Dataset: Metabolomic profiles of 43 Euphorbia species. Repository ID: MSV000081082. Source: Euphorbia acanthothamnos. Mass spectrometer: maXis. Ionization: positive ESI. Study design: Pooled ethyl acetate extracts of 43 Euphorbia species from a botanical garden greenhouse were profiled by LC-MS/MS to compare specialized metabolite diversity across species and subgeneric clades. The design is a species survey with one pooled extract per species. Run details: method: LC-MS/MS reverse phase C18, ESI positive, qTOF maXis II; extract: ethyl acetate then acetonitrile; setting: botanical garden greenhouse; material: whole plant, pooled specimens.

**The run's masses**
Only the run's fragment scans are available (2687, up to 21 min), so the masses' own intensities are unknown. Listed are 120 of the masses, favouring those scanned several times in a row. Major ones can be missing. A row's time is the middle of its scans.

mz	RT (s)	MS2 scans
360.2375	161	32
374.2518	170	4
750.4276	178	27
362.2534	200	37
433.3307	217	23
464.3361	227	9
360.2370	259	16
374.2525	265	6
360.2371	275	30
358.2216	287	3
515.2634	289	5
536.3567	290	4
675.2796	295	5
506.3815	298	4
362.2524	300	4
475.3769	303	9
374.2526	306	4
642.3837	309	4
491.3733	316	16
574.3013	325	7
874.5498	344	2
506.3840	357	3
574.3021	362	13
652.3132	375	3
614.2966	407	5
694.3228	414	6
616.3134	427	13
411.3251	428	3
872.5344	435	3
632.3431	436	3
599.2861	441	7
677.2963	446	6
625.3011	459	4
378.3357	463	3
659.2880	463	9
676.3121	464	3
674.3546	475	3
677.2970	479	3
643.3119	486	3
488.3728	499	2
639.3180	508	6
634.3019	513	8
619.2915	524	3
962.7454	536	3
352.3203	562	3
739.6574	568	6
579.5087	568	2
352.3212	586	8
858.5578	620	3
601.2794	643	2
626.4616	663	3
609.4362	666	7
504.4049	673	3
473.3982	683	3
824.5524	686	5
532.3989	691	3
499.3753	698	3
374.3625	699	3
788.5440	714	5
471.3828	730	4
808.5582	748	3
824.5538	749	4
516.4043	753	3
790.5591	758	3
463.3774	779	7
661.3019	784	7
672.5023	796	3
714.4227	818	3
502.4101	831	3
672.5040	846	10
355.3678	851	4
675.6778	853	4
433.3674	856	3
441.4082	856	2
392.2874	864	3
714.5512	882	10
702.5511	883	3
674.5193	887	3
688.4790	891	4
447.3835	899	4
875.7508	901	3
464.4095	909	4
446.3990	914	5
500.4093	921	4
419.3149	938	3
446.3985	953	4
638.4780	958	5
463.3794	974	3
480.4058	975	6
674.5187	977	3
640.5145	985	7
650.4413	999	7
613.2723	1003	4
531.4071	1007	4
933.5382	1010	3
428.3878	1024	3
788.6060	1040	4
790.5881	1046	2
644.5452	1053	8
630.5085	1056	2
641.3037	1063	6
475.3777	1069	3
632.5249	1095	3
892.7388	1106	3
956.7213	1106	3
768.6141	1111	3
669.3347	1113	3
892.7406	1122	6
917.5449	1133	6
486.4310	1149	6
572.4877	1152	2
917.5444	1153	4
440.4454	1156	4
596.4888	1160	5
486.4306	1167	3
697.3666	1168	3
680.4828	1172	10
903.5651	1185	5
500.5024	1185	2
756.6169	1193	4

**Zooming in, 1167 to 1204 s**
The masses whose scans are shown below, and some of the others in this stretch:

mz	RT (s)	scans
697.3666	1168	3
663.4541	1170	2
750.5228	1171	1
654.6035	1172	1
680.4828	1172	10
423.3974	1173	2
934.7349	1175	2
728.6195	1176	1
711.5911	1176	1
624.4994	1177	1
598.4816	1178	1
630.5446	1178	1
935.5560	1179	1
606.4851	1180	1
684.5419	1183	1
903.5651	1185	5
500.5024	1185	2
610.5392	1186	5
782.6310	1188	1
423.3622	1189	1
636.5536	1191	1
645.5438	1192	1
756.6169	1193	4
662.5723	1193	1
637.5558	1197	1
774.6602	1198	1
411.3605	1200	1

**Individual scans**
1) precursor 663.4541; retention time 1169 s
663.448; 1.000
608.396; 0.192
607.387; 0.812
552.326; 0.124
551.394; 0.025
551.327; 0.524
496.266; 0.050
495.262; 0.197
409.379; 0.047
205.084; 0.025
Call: Level 3: C42H63O4P | [M+H]+ | Tris(2,4-di-tert-butylphenyl)phosphate or isomer | CC(C)(C)c1ccc(OP(=O)(Oc2ccc(C(C)(C)C)cc2C(C)(C)C)Oc2ccc(C(C)(C)C)cc2C(C)(C)C)c(C(C)(C)C)c1. Belongs to Organic acids and derivatives > Organic phosphoric acids and derivatives.
Assigned peaks:
- m/z 663.448 C42H64O4P+ precursor
- m/z 608.396 C38H57O4P+•
- m/z 607.387 C38H56O4P+
- m/z 551.327 C34H48O4P+

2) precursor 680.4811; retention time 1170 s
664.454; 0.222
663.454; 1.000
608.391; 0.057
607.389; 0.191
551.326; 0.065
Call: Comes out with scan 1, and the two masses fit one molecule, C42H63O4P, as [M+H]+ there and [M+NH4]+ here. From this scan alone: Ranked ion formulas (unconfirmed): C49H62NO+ 0.56; C35H67N3NaO8+ 0.12; C41H66N3O3S+ 0.09. The first would be C49H58O as [M+NH4]+. Under C49H62NO+: fragments: 663.454 C49H59O+, 607.389 C45H51O+, 551.326 C41H43O+.

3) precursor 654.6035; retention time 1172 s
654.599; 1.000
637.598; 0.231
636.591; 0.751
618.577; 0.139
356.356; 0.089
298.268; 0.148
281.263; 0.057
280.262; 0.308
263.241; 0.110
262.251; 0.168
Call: Ion C40H80NO5+, likely [M+H]+ of C40H79NO5; structure open. Confidence 0.97. Likely class: Sphingolipids.
Assigned peaks:
- m/z 654.599 C40H80NO5+ precursor
- m/z 636.591 C40H78NO4+
- m/z 618.577 C40H76NO3+
- m/z 280.262 C18H34NO+
- m/z 262.251 C18H32N+

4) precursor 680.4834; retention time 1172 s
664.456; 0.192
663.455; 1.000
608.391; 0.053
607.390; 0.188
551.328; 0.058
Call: Appears at about the same time as scan 1, and together they fit one molecule, C42H63O4P, as [M+H]+ there and [M+NH4]+ here. From this scan alone: Precursor loses NH3 to 663.455. Ranked ion formulas (unconfirmed): C37H66N3O8+ 0.53; C35H71NO9P+ 0.37. Under C37H66N3O8+: assigned ions: 663.455 C37H63N2O8+, 607.390 C33H55N2O8+, 551.328 C29H47N2O8+.

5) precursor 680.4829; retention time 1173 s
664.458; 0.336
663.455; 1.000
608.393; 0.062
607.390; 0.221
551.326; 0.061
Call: Comes out with scan 1, and together they fit one molecule, C42H63O4P, as [M+H]+ there and [M+NH4]+ here. Without that clue: Precursor loses NH3 to 663.455. Ranked ion formulas (unconfirmed): C49H62NO+ 0.27.

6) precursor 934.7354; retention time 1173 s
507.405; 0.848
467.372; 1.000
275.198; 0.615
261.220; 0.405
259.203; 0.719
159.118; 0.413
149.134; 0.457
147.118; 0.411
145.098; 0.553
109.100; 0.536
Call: Small ions: 109.100 C8H13+.

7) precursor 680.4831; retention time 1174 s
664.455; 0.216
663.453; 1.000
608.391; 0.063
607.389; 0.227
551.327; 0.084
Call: Appears at about the same time as scan 1, and the two masses fit one molecule, C42H63O4P, as [M+H]+ there and [M+NH4]+ here. Going by this scan only: Precursor loses NH3 to 663.453. Ranked ion formulas (unconfirmed): C37H66N3O8+ 0.55; C49H62NO+ 0.20. Under C37H66N3O8+: assigned product ions: 663.453 C37H63N2O8+, 607.389 C33H55N2O8+, 551.327 C29H47N2O8+.

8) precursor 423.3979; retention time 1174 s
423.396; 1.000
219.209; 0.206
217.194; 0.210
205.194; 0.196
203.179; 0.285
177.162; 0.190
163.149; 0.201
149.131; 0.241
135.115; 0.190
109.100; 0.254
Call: Best ion formula, uncertain: C31H51+. Confidence 0.81.
Assigned peaks:
- m/z 423.396 C31H51+ precursor
- m/z 219.209 C16H27+
- m/z 217.194 C16H25+
- m/z 205.194 C15H25+
- m/z 203.179 C15H23+
- m/z 177.162 C13H21+
- m/z 149.131 C11H17+
- m/z 135.115 C10H15+
- m/z 109.100 C8H13+

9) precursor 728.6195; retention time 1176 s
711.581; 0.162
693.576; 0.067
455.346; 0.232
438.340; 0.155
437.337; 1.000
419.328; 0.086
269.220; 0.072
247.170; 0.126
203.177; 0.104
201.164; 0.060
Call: Ion C46H82NO5+, likely [M+NH4]+ of C46H78O5; structure open. Some main peaks are unassigned, so the spectrum may be mixed.

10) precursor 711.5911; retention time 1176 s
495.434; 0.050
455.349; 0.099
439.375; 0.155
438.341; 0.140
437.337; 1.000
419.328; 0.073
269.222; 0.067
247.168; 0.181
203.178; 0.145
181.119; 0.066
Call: Comes out with scan 9, and together they fit one molecule, C46H78O5, as [M+NH4]+ there and [M+H]+ here. That would make the ion C46H79O5+.
Assigned peaks:
- m/z 455.349 C30H47O3+
- m/z 439.375 C27H51O4+
- m/z 437.337 C30H45O2+
- m/z 247.168 C16H23O2+
- m/z 203.178 C15H23+

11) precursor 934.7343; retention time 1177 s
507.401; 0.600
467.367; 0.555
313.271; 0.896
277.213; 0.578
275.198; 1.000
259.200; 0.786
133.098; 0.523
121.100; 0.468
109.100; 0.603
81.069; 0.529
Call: Small ions: 109.100 C8H13+, 81.069 C6H9+.

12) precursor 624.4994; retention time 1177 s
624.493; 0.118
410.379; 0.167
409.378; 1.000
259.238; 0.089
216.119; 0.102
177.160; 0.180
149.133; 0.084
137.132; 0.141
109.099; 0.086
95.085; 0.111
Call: Small ions: 137.132 C10H17+, 95.085 C7H11+.

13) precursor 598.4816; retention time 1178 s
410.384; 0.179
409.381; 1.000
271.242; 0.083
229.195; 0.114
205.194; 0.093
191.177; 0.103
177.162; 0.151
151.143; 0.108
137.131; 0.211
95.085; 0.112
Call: Ion C38H64NO4+, likely [M+NH4]+ of C38H60O4; structure open. Confidence 0.88. Likely class: Prenol lipids.
Assigned peaks:
- m/z 409.381 C30H49+
- m/z 205.194 C15H25+
- m/z 177.162 C13H21+
- m/z 137.131 C10H17+
- m/z 95.085 C7H11+

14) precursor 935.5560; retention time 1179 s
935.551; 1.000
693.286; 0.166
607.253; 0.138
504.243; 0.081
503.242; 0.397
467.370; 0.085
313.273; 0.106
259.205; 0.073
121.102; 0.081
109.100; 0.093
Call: Unassigned.

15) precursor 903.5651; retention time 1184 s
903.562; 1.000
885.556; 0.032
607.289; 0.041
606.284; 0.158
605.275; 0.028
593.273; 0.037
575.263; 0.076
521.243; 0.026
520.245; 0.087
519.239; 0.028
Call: Best ion formula, uncertain: C55H75N4O7+. This spectrum alone may not be enough to confirm it.

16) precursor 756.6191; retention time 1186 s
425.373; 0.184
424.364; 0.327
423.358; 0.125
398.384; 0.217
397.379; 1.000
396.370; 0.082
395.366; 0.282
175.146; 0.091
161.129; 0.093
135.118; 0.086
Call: Unassigned.

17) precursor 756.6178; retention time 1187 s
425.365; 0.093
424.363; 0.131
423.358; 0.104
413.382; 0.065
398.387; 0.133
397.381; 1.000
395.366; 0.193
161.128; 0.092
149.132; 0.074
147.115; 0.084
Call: Small ions: 147.115 C11H15+.

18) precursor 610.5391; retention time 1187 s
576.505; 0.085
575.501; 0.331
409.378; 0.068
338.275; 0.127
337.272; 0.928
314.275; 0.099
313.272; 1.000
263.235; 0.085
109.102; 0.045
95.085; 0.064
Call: The fragments point to diacylglycerol: DG 16:0_18:2, C37H68O5, [M+NH4]+. Double-bond positions are not determined.
Assigned peaks:
- m/z 575.501 C37H67O4+
- m/z 337.272 C21H37O3+
- m/z 313.272 C19H37O3+
- m/z 263.235 C18H31O+
- m/z 95.085 C7H11+

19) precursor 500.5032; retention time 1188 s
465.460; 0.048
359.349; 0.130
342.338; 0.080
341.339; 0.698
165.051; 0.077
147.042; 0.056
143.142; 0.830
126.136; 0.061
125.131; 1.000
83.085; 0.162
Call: Ion C31H66NO3+, likely [M+NH4]+ of C31H62O3; structure open. Confidence 0.88. Likely class: Fatty Acyls.
Assigned peaks:
- m/z 359.349 C22H47O3+
- m/z 341.339 C22H45O2+
- m/z 143.142 C9H19O+
- m/z 125.131 C9H17+
- m/z 83.085 C6H11+
Candidates for C31H62O3 [M+NH4]+, with the chance of each:
- 9-hydroxynonyl docosanoate, CCCCCCCCCCCCCCCCCCCCCC(=O)OCCCCCCCCCO 28%
- not listed 72%

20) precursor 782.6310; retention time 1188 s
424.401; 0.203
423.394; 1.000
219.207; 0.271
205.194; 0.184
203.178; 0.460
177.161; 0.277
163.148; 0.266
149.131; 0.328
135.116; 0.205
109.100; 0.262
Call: Ion C49H84NO6+, likely [M+NH4]+ of C49H80O6; structure open. Confidence 0.93.
Assigned peaks:
- m/z 423.394 C31H51+
- m/z 205.194 C15H25+
- m/z 203.178 C15H23+
- m/z 163.148 C12H19+
- m/z 149.131 C11H17+
- m/z 135.116 C10H15+
- m/z 109.100 C8H13+

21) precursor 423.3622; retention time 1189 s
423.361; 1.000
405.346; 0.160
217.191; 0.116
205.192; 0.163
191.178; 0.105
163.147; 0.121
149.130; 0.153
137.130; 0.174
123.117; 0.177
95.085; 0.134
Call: Best ion formula, uncertain: C30H47O+. Possibly formed in the source.

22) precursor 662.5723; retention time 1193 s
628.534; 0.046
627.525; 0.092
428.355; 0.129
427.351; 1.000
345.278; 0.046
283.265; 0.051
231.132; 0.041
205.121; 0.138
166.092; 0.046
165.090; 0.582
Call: Best ion formula, uncertain: C41H76NO5+. A better scan would help confirm this. Some main peaks are unassigned, so the spectrum may be mixed.

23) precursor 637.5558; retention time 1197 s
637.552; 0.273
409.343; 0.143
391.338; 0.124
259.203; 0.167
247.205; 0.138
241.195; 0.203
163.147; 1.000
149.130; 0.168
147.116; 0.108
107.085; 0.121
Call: Small ions: 163.147 C12H19+, 147.116 C11H15+, 107.085 C8H11+. Ranked ion formulas (unconfirmed): C43H73O3+ 0.45.

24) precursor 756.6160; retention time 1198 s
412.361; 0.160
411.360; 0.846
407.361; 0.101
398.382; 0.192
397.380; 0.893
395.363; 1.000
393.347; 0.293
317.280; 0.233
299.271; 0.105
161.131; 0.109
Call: Unassigned.

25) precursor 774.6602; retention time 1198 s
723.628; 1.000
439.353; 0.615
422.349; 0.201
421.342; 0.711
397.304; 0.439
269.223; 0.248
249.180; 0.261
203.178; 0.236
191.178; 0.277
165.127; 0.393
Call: Best ion formula, uncertain: C48H88NO6+.

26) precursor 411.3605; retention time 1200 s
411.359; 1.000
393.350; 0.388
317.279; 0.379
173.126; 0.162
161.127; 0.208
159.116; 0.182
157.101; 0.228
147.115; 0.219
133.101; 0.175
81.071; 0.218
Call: Ion formula C29H47O+; adduct and structure open.

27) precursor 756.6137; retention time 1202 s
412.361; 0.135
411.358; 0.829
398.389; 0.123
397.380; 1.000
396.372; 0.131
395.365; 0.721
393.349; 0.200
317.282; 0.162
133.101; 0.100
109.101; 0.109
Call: Small ions: 133.101 C10H13+, 109.101 C8H13+.

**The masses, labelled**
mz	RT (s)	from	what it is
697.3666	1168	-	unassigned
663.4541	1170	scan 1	tentatively Tris(2,4-di-tert-butylphenyl)phosphate or an isomer, C42H63O4P [M+H]+, usually a lab contaminant
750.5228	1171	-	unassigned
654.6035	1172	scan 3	probably C40H79NO5 [M+H]+
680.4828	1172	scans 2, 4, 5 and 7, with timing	probably [M+NH4]+ of the molecule that gives 663.4541 (tentatively Tris(2,4-di-tert-butylphenyl)phosphate or an isomer), usually a lab contaminant
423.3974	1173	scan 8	tentatively C31H51+
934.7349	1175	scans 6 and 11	unassigned
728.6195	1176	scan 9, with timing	probably [M+NH4]+ of the molecule that gives 711.5911 (C46H78O5)
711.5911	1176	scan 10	probably C46H78O5 [M+H]+
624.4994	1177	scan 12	unassigned
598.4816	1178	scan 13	probably C38H60O4 [M+NH4]+
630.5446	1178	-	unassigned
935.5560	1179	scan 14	unassigned
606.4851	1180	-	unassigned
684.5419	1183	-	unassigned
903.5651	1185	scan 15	tentatively C55H75N4O7+
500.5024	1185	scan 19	probably C31H62O3 [M+NH4]+
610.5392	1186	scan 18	DG 16:0_18:2, C37H68O5 [M+NH4]+
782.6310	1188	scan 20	probably C49H80O6 [M+NH4]+
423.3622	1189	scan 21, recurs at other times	tentatively C30H47O+ (perhaps background, or a peak's tail)
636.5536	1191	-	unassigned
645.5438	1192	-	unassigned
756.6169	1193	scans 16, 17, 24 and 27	unassigned
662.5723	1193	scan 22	tentatively C41H76NO5+ (the spectrum may be mixed)
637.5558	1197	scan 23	unassigned
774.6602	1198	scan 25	tentatively C48H88NO6+
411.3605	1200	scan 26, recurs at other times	probably C29H47O+ (perhaps background, or a peak's tail)

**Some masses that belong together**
- At 1170 s, 2 masses probably come from one molecule, tentatively Tris(2,4-di-tert-butylphenyl)phosphate or an isomer (C42H63O4P), usually a lab contaminant: 663.4541 [M+H]+ and 680.4828 [M+NH4]+.
- At 1176 s, 2 masses probably come from one molecule, C46H78O5: 711.5911 [M+H]+ and 728.6195 [M+NH4]+.